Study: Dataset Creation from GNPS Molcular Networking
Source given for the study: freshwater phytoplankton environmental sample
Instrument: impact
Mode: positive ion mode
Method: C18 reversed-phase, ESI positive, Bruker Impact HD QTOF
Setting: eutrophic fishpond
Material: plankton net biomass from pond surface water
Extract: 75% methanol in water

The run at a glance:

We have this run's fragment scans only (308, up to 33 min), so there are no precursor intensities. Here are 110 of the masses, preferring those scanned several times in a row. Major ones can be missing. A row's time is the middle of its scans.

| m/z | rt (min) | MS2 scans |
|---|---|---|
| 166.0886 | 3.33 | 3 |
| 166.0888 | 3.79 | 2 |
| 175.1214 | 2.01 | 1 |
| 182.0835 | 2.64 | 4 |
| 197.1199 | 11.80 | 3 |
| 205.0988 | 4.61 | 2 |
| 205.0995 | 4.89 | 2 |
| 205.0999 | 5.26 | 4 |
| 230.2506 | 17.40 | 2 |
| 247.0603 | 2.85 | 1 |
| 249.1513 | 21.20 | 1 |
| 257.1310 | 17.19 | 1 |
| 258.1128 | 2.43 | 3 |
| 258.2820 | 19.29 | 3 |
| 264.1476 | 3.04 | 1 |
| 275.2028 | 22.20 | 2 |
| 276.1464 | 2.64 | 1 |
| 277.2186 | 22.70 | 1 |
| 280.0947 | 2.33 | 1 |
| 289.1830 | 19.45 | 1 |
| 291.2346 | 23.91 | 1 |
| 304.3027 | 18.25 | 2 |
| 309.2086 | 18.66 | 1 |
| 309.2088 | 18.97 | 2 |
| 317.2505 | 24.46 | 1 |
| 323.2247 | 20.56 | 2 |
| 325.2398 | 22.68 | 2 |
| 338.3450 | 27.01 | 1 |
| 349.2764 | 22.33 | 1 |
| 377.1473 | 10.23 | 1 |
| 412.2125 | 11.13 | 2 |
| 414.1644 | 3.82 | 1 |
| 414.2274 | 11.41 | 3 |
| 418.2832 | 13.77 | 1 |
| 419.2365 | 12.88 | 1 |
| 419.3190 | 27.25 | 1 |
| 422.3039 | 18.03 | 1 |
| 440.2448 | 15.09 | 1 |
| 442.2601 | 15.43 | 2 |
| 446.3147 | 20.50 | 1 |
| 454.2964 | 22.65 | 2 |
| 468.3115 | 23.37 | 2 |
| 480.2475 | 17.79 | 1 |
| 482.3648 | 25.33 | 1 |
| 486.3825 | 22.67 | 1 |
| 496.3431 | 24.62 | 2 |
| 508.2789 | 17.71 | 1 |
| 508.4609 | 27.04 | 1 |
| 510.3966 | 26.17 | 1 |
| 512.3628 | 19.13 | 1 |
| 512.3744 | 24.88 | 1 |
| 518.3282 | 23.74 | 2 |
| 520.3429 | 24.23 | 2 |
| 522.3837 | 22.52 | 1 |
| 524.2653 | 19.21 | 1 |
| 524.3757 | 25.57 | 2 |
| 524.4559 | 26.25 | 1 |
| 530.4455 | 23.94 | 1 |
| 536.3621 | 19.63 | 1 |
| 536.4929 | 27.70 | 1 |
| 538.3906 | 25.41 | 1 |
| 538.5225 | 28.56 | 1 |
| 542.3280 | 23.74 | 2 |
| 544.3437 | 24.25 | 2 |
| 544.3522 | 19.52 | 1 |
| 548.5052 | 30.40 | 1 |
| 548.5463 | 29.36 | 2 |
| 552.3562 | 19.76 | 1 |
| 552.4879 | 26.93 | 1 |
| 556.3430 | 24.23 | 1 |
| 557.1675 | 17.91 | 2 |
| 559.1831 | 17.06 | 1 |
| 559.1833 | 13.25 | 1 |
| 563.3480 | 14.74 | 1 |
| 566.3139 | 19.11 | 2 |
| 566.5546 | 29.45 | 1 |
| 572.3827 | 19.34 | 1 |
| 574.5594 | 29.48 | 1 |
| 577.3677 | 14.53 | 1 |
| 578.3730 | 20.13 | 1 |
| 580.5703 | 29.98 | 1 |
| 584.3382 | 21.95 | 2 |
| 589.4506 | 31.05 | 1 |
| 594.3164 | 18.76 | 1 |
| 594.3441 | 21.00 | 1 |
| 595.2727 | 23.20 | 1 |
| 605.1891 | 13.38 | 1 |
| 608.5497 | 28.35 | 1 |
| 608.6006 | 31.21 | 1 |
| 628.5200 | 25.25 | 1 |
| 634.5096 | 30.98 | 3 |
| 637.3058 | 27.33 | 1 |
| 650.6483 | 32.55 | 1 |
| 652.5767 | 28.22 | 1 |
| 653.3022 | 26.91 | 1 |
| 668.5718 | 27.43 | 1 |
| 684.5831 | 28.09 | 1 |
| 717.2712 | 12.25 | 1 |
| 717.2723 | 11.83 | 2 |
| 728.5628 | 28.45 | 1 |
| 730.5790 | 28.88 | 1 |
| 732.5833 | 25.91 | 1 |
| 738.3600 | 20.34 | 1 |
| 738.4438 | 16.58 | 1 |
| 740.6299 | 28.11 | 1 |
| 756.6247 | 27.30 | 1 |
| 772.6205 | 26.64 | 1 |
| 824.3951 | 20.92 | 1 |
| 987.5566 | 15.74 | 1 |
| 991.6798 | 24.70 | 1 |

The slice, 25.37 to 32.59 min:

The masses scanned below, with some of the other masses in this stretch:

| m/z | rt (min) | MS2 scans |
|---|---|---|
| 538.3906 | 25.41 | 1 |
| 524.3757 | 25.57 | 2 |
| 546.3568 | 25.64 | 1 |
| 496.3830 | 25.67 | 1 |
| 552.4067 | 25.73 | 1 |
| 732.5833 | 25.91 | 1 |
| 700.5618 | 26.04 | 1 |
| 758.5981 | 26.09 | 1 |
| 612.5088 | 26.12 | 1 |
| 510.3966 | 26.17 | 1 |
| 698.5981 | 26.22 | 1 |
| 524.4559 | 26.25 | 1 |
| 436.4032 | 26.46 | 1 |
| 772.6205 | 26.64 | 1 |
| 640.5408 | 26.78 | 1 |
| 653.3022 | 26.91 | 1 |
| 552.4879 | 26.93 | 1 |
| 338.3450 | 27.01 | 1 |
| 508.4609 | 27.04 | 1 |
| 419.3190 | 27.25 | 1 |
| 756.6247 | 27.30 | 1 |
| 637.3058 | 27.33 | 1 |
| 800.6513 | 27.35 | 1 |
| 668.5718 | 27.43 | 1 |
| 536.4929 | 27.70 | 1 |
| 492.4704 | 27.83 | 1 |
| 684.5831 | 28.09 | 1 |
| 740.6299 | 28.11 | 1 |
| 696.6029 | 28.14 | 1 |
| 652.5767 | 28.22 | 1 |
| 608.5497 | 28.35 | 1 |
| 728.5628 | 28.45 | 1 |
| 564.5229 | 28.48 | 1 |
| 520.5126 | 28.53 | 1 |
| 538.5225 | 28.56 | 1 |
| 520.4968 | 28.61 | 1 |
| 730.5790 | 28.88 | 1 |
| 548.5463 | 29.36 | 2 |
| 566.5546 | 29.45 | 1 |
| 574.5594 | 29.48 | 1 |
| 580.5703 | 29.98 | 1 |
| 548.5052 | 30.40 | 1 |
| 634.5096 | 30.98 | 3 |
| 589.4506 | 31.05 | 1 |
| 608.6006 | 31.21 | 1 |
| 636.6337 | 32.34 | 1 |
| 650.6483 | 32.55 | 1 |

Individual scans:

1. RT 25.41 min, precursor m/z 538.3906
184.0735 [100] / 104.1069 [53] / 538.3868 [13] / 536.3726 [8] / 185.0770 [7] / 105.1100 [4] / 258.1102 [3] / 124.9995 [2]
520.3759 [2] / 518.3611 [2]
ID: Fragments are those of a lysophosphatidylcholine. Mass fits LPC 19:0, C27H56NO7P, as [M+H]+.
Assigned peaks: 538.3868: C27H57NO7P+ precursor | 184.0735: C5H15NO4P+ | 104.1069: C5H14NO+

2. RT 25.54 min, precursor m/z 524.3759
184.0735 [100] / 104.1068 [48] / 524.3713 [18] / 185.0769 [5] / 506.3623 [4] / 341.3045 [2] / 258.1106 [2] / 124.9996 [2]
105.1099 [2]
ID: [M+H]+ of LPC 18:0, C26H54NO7P (rule-based lipid annotation).
Assigned peaks: 524.3713: C26H55NO7P+ precursor | 184.0735: C5H15NO4P+ | 104.1068: C5H14NO+

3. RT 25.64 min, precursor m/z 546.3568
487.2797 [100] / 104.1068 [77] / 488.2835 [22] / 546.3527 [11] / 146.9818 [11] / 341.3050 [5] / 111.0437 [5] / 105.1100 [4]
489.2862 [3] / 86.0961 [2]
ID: Appears at about the same time as scan 2, and the two masses fit one molecule, C26H54NO7P, as [M+H]+ there and [M+Na]+ here. [M+Na]+ of LPC 18:0, C26H54NO7P; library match, given at the level the spectrum supports.
Assigned peaks: 546.3527: C26H54NNaO7P+ precursor | 487.2797: C23H45NaO7P+ | 341.3050: C21H41O3+ | 146.9818: C2H5NaO4P+ | 104.1068: C5H14NO+ | 86.0961: C5H12N+

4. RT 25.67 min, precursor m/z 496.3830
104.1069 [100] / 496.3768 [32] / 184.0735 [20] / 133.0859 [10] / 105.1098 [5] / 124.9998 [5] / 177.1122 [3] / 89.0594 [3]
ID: Low-mass fragments fit 133.0859 C6H13O3+, 104.1069 C5H14NO+. Possible markers: 104.1069 (choline). Tentative formulas, best first: C32H50NO3+, score 0.53.

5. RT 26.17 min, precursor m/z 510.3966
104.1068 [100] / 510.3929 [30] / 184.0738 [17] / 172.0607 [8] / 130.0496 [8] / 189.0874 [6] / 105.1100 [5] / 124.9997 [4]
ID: Probably LPC O-18:0, C26H56NO6P, as [M+H]+.
Assigned peaks: 510.3929: C26H57NO6P+ precursor | 184.0738: C5H15NO4P+ | 130.0496: C5H8NO3+ | 104.1068: C5H14NO+

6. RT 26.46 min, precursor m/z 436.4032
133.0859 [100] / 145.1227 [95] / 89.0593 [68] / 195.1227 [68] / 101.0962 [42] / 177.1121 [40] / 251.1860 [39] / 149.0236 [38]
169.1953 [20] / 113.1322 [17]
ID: Likely formula C24H50O5 ([M+NH4]+, ion C24H54NO5+).
Assigned peaks: 251.1860: C12H27O5+ | 195.1227: C8H19O5+ | 169.1953: C12H25+ | 145.1227: C8H17O2+ | 113.1322: C8H17+ | 101.0962: C6H13O+

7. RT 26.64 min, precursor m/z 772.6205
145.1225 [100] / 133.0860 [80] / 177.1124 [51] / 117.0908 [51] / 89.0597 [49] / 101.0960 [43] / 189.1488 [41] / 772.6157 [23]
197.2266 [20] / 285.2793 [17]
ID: Likely formula C40H82O12 ([M+NH4]+, ion C40H86NO12+).
Assigned peaks: 772.6157: C40H86NO12+ precursor | 285.2793: C18H37O2+ | 197.2266: C14H29+ | 189.1488: C10H21O3+ | 177.1124: C8H17O4+ | 145.1225: C8H17O2+ | 133.0860: C6H13O3+ | 117.0908: C6H13O2+ | 101.0960: C6H13O+ | 89.0597: C4H9O2+
Candidates for C40H82O12 [M+NH4]+, with the chance of each: CCCCCCCCCCCCCCOCCOCCOCCOCCOCCOCCOCCOCCOCCOCCOCCOCCCC (in silico) 0.17 | other 0.83

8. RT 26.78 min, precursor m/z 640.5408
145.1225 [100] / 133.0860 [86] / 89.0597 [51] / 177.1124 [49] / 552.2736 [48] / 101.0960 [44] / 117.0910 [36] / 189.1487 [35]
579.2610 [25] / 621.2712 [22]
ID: Likely formula C34H70O9 ([M+NH4]+, ion C34H74NO9+).
Assigned peaks: 189.1487: C10H21O3+ | 145.1225: C8H17O2+ | 117.0910: C6H13O2+ | 101.0960: C6H13O+
Candidates for C34H70O9 [M+NH4]+, with the chance of each: CCCCCCCCCCCCCCOCCOCCOCCOCCOCCOCCOCCOCCOCCCC (in silico) 0.17 | other 0.83

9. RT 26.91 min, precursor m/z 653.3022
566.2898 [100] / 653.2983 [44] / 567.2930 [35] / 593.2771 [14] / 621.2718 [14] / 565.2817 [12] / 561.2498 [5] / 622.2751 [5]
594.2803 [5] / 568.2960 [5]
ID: Likely formula C37H40N4O7 ([M+H]+, ion C37H41N4O7+). Likely class: Tetrapyrroles and derivatives.
Assigned peaks: 653.2983: C37H41N4O7+ precursor | 621.2718: C36H37N4O6+ | 566.2898: C36H40NO5+ | 565.2817: C34H37N4O4+ | 561.2498: C34H33N4O4+
Candidates for C37H40N4O7 [M+H]+, with the chance of each: C=Cc1c(C)c2cc3nc(c4c5nc(cc6[nH]c(cc1[nH]2)c(C)c6CC)C(C)=C5C(=O)OC4(OC)C(=O)OC)C(CCC(=O)OC)C3C 0.15 | C=Cc1c(C)c2cc3nc(c(C(=O)C(=O)OC)c4nc(cc5[nH]c(cc1[nH]2)c(C)c5CC)C(C)=C4C(=O)OC)C(CCC(=O)OC)C3C (in silico) 0.05 | other 0.80

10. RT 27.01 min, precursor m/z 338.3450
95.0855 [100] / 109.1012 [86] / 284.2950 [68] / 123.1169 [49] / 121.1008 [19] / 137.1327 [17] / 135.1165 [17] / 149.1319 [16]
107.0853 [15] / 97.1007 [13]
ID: Best ion formula, uncertain: C22H44NO+. This spectrum alone may not be enough to confirm it.
Assigned peaks: 284.2950: C18H38NO+ | 149.1319: C11H17+ | 137.1327: C10H17+ | 135.1165: C10H15+ | 123.1169: C9H15+ | 121.1008: C9H13+ | 109.1012: C8H13+ | 107.0853: C8H11+ | 97.1007: C7H13+ | 95.0855: C7H11+

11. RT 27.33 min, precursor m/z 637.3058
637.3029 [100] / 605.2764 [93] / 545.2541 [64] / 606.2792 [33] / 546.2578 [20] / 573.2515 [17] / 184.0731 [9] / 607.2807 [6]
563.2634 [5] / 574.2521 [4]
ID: Likely formula C37H40N4O6 ([M+H]+, ion C37H41N4O6+).
Assigned peaks: 637.3029: C37H41N4O6+ precursor | 605.2764: C36H37N4O5+ | 563.2634: C34H35N4O4+ | 545.2541: C34H33N4O3+
Candidates for C37H40N4O6 [M+H]+, with the chance of each: C=Cc1c(C)c2cc3[nH]c(cc4nc(c(CC(=O)OC)c5nc(cc1[nH]2)C(C)=C5C(=O)OC)C(CCC(=O)OC)C4C)c(C)c3C=C 0.33 | C=Cc1cc2cc3[nH]c(cc4nc(cc5nc(cc1[nH]2)C(C)=C5CCC(=O)OC)C(CCC(=O)OC)=C4C)c(C)c3CCC(=O)OC 0.03 | other 0.64

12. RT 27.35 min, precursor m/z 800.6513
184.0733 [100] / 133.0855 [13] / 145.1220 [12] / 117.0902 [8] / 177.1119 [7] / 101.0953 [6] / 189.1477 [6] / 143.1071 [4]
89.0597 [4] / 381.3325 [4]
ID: Low-mass fragments fit 145.1220 C8H17O2+, 133.0855 C6H13O3+.

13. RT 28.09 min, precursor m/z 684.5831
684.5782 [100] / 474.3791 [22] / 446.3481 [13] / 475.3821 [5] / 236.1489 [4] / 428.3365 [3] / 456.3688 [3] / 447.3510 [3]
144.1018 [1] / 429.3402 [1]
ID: DGTS 30:0, C40H77NO7, [M+H]+; DGTS or DGTA betaine lipid by its class-specific fragments.
Assigned peaks: 684.5782: C40H78NO7+ precursor | 474.3791: C26H52NO6+ | 456.3688: C26H50NO5+ | 446.3481: C24H48NO6+ | 428.3365: C24H46NO5+ | 236.1489: C10H22NO5+

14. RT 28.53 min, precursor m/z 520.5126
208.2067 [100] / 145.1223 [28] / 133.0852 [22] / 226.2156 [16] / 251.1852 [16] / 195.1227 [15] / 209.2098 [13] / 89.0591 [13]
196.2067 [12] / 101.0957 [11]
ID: Probably Cer 34:1;O2, C34H67NO3, as [M+H-H2O]+.
Assigned peaks: 226.2156: C14H28NO+ | 208.2067: C14H26N+ | 196.2067: C13H26N+ | 145.1223: C8H17O2+ | 101.0957: C6H13O+

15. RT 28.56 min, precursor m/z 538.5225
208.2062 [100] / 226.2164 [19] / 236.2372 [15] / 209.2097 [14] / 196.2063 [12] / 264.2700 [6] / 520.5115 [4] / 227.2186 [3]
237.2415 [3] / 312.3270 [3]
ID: Comes out with scan 14, and the two masses fit one molecule, C34H67NO3, as [M+H-H2O]+ there and [M+H]+ here. Tentatively the lipid Cer 34:1;O2 (C34H67NO3, [M+H]+).
Assigned peaks: 236.2372: C16H30N+ | 226.2164: C14H28NO+ | 208.2062: C14H26N+ | 196.2063: C13H26N+

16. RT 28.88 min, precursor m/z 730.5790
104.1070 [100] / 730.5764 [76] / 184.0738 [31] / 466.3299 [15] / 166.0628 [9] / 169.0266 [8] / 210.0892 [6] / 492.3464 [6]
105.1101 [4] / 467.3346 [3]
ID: Likely formula C41H80NO7P ([M+H]+, ion C41H81NO7P+).
Assigned peaks: 730.5764: C41H81NO7P+ precursor | 466.3299: C23H49NO6P+ | 210.0892: C7H17NO4P+ | 184.0738: C5H15NO4P+ | 169.0266: C4H10O5P+ | 166.0628: C5H13NO3P+ | 104.1070: C5H14NO+

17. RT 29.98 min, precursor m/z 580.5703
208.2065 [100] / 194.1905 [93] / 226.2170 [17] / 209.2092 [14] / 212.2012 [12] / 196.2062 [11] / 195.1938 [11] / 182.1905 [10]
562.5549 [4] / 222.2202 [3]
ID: Tentatively the lipid Cer 37:1;O2 (C37H73NO3, [M+H]+).
Assigned peaks: 562.5549: C37H72NO2+ | 226.2170: C14H28NO+ | 212.2012: C13H26NO+ | 208.2065: C14H26N+ | 196.2062: C13H26N+ | 194.1905: C13H24N+ | 182.1905: C12H24N+

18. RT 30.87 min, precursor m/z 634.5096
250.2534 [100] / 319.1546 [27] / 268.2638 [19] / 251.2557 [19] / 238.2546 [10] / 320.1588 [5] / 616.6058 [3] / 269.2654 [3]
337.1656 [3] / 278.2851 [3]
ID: Tentative formulas, best first: C38H68NO6+, score 0.68. Under C38H68NO6+: fragment formulas: 319.1546 C18H23O5+, 268.2638 C17H34NO+, 250.2534 C17H32N+.

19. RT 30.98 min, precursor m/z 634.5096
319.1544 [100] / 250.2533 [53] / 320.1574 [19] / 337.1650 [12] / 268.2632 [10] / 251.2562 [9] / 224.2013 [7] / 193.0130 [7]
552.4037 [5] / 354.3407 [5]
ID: The ion is C38H68NO6+.
Assigned peaks: 337.1650: C18H25O6+ | 319.1544: C18H23O5+ | 268.2632: C17H34NO+ | 250.2533: C17H32N+ | 224.2013: C14H26NO+ | 193.0130: C9H5O5+

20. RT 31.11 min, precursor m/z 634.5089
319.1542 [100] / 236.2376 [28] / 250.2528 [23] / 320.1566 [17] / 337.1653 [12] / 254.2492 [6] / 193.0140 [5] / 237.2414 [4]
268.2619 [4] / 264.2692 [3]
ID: The ion is C38H68NO6+.
Assigned peaks: 337.1653: C18H25O6+ | 319.1542: C18H23O5+ | 250.2528: C17H32N+ | 236.2376: C16H30N+ | 193.0140: C9H5O5+

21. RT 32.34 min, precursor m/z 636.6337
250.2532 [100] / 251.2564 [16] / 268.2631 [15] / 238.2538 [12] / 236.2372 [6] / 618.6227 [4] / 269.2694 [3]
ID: Likely formula C41H81NO3 ([M+H]+, ion C41H82NO3+).
Assigned peaks: 268.2631: C17H34NO+ | 250.2532: C17H32N+ | 238.2538: C16H32N+ | 236.2372: C16H30N+

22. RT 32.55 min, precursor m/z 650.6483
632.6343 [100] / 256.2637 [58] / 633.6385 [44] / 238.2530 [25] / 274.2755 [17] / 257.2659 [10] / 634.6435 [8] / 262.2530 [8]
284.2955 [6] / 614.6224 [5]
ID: Tentatively the lipid Cer 42:1;O2 (C42H83NO3, [M+H]+).
Assigned peaks: 632.6343: C42H82NO2+ | 614.6224: C42H80NO+ | 284.2955: C18H38NO+ | 262.2530: C18H32N+ | 256.2637: C16H34NO+ | 238.2530: C16H32N+

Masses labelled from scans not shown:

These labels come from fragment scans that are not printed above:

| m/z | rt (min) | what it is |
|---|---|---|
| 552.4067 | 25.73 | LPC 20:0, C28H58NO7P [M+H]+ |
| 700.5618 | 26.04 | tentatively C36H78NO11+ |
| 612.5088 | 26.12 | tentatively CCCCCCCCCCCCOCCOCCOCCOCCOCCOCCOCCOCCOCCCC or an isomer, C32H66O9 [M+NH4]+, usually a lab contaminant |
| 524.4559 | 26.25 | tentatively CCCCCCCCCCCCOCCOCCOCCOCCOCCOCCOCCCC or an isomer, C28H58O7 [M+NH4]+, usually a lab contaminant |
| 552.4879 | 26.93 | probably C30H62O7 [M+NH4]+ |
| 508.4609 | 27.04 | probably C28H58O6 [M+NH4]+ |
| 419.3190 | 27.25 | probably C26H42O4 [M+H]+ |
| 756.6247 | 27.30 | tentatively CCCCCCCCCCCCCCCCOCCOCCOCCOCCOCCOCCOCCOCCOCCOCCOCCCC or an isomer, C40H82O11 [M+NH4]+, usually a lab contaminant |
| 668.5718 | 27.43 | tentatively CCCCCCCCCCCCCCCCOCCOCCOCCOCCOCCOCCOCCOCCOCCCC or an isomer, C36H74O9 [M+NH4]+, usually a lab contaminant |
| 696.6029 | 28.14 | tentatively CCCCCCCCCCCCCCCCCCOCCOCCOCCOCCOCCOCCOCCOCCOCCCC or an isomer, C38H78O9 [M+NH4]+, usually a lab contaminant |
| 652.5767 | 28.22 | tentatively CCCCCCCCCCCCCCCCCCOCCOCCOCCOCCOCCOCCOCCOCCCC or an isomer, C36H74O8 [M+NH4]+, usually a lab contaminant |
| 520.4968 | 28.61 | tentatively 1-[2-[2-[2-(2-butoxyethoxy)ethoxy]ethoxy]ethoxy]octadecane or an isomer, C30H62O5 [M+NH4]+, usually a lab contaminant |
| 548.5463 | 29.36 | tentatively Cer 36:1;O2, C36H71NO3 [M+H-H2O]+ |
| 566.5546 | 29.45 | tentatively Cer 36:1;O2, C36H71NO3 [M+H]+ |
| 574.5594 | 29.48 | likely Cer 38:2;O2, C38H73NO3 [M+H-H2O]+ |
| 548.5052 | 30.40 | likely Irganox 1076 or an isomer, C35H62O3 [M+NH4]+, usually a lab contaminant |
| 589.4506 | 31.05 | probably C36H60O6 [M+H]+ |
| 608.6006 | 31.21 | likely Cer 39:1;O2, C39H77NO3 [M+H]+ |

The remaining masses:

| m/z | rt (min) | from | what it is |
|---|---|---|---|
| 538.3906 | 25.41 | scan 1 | LPC 19:0, C27H56NO7P [M+H]+ |
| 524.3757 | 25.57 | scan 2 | LPC 18:0, C26H54NO7P [M+H]+ |
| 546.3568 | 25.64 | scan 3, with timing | probably [M+Na]+ of the molecule that gives 524.3757 (LPC 18:0) |
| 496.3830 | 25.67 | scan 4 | unknown |
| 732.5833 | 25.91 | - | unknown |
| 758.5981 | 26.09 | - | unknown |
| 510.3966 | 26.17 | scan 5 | likely LPC O-18:0, C26H56NO6P [M+H]+ |
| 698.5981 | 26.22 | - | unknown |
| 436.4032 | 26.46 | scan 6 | probably C24H50O5 [M+NH4]+ |
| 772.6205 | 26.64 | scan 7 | probably C40H82O12 [M+NH4]+ |
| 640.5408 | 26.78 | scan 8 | probably C34H70O9 [M+NH4]+ |
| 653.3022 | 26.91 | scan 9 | probably C37H40N4O7 [M+H]+ |
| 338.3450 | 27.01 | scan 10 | tentatively C22H44NO+ |
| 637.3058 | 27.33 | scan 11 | probably C37H40N4O6 [M+H]+ |
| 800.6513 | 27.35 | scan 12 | unknown |
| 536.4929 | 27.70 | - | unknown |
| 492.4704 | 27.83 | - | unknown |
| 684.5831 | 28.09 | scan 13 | DGTS 30:0, C40H77NO7 [M+H]+ |
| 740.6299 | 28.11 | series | probably a PEG-type polymer or detergent, one of a series with steps of C2H4O |
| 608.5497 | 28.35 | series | probably a PEG-type polymer or detergent, one of a series with steps of C2H4O |
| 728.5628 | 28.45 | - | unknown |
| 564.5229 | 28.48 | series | probably a PEG-type polymer or detergent, one of a series with steps of C2H4O |
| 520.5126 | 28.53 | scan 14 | likely Cer 34:1;O2, C34H67NO3 [M+H-H2O]+ |
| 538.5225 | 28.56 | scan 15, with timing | probably [M+H]+ of the molecule that gives 520.5126 (likely Cer 34:1;O2) |
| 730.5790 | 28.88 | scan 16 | probably C41H80NO7P [M+H]+ |
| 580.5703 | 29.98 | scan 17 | tentatively Cer 37:1;O2, C37H73NO3 [M+H]+ |
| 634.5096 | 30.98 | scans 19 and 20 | C38H68NO6+ |
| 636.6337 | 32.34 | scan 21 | probably C41H81NO3 [M+H]+ |
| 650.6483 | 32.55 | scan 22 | tentatively Cer 42:1;O2, C42H83NO3 [M+H]+ |

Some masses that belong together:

- At 25.57 min, 2 masses probably come from one molecule, LPC 18:0 (C26H54NO7P): 524.3757 [M+H]+ and 546.3568 [M+Na]+.
- At 28.53 min, 2 masses probably come from one molecule, likely Cer 34:1;O2 (C34H67NO3): 520.5126 [M+H-H2O]+ and 538.5225 [M+H]+.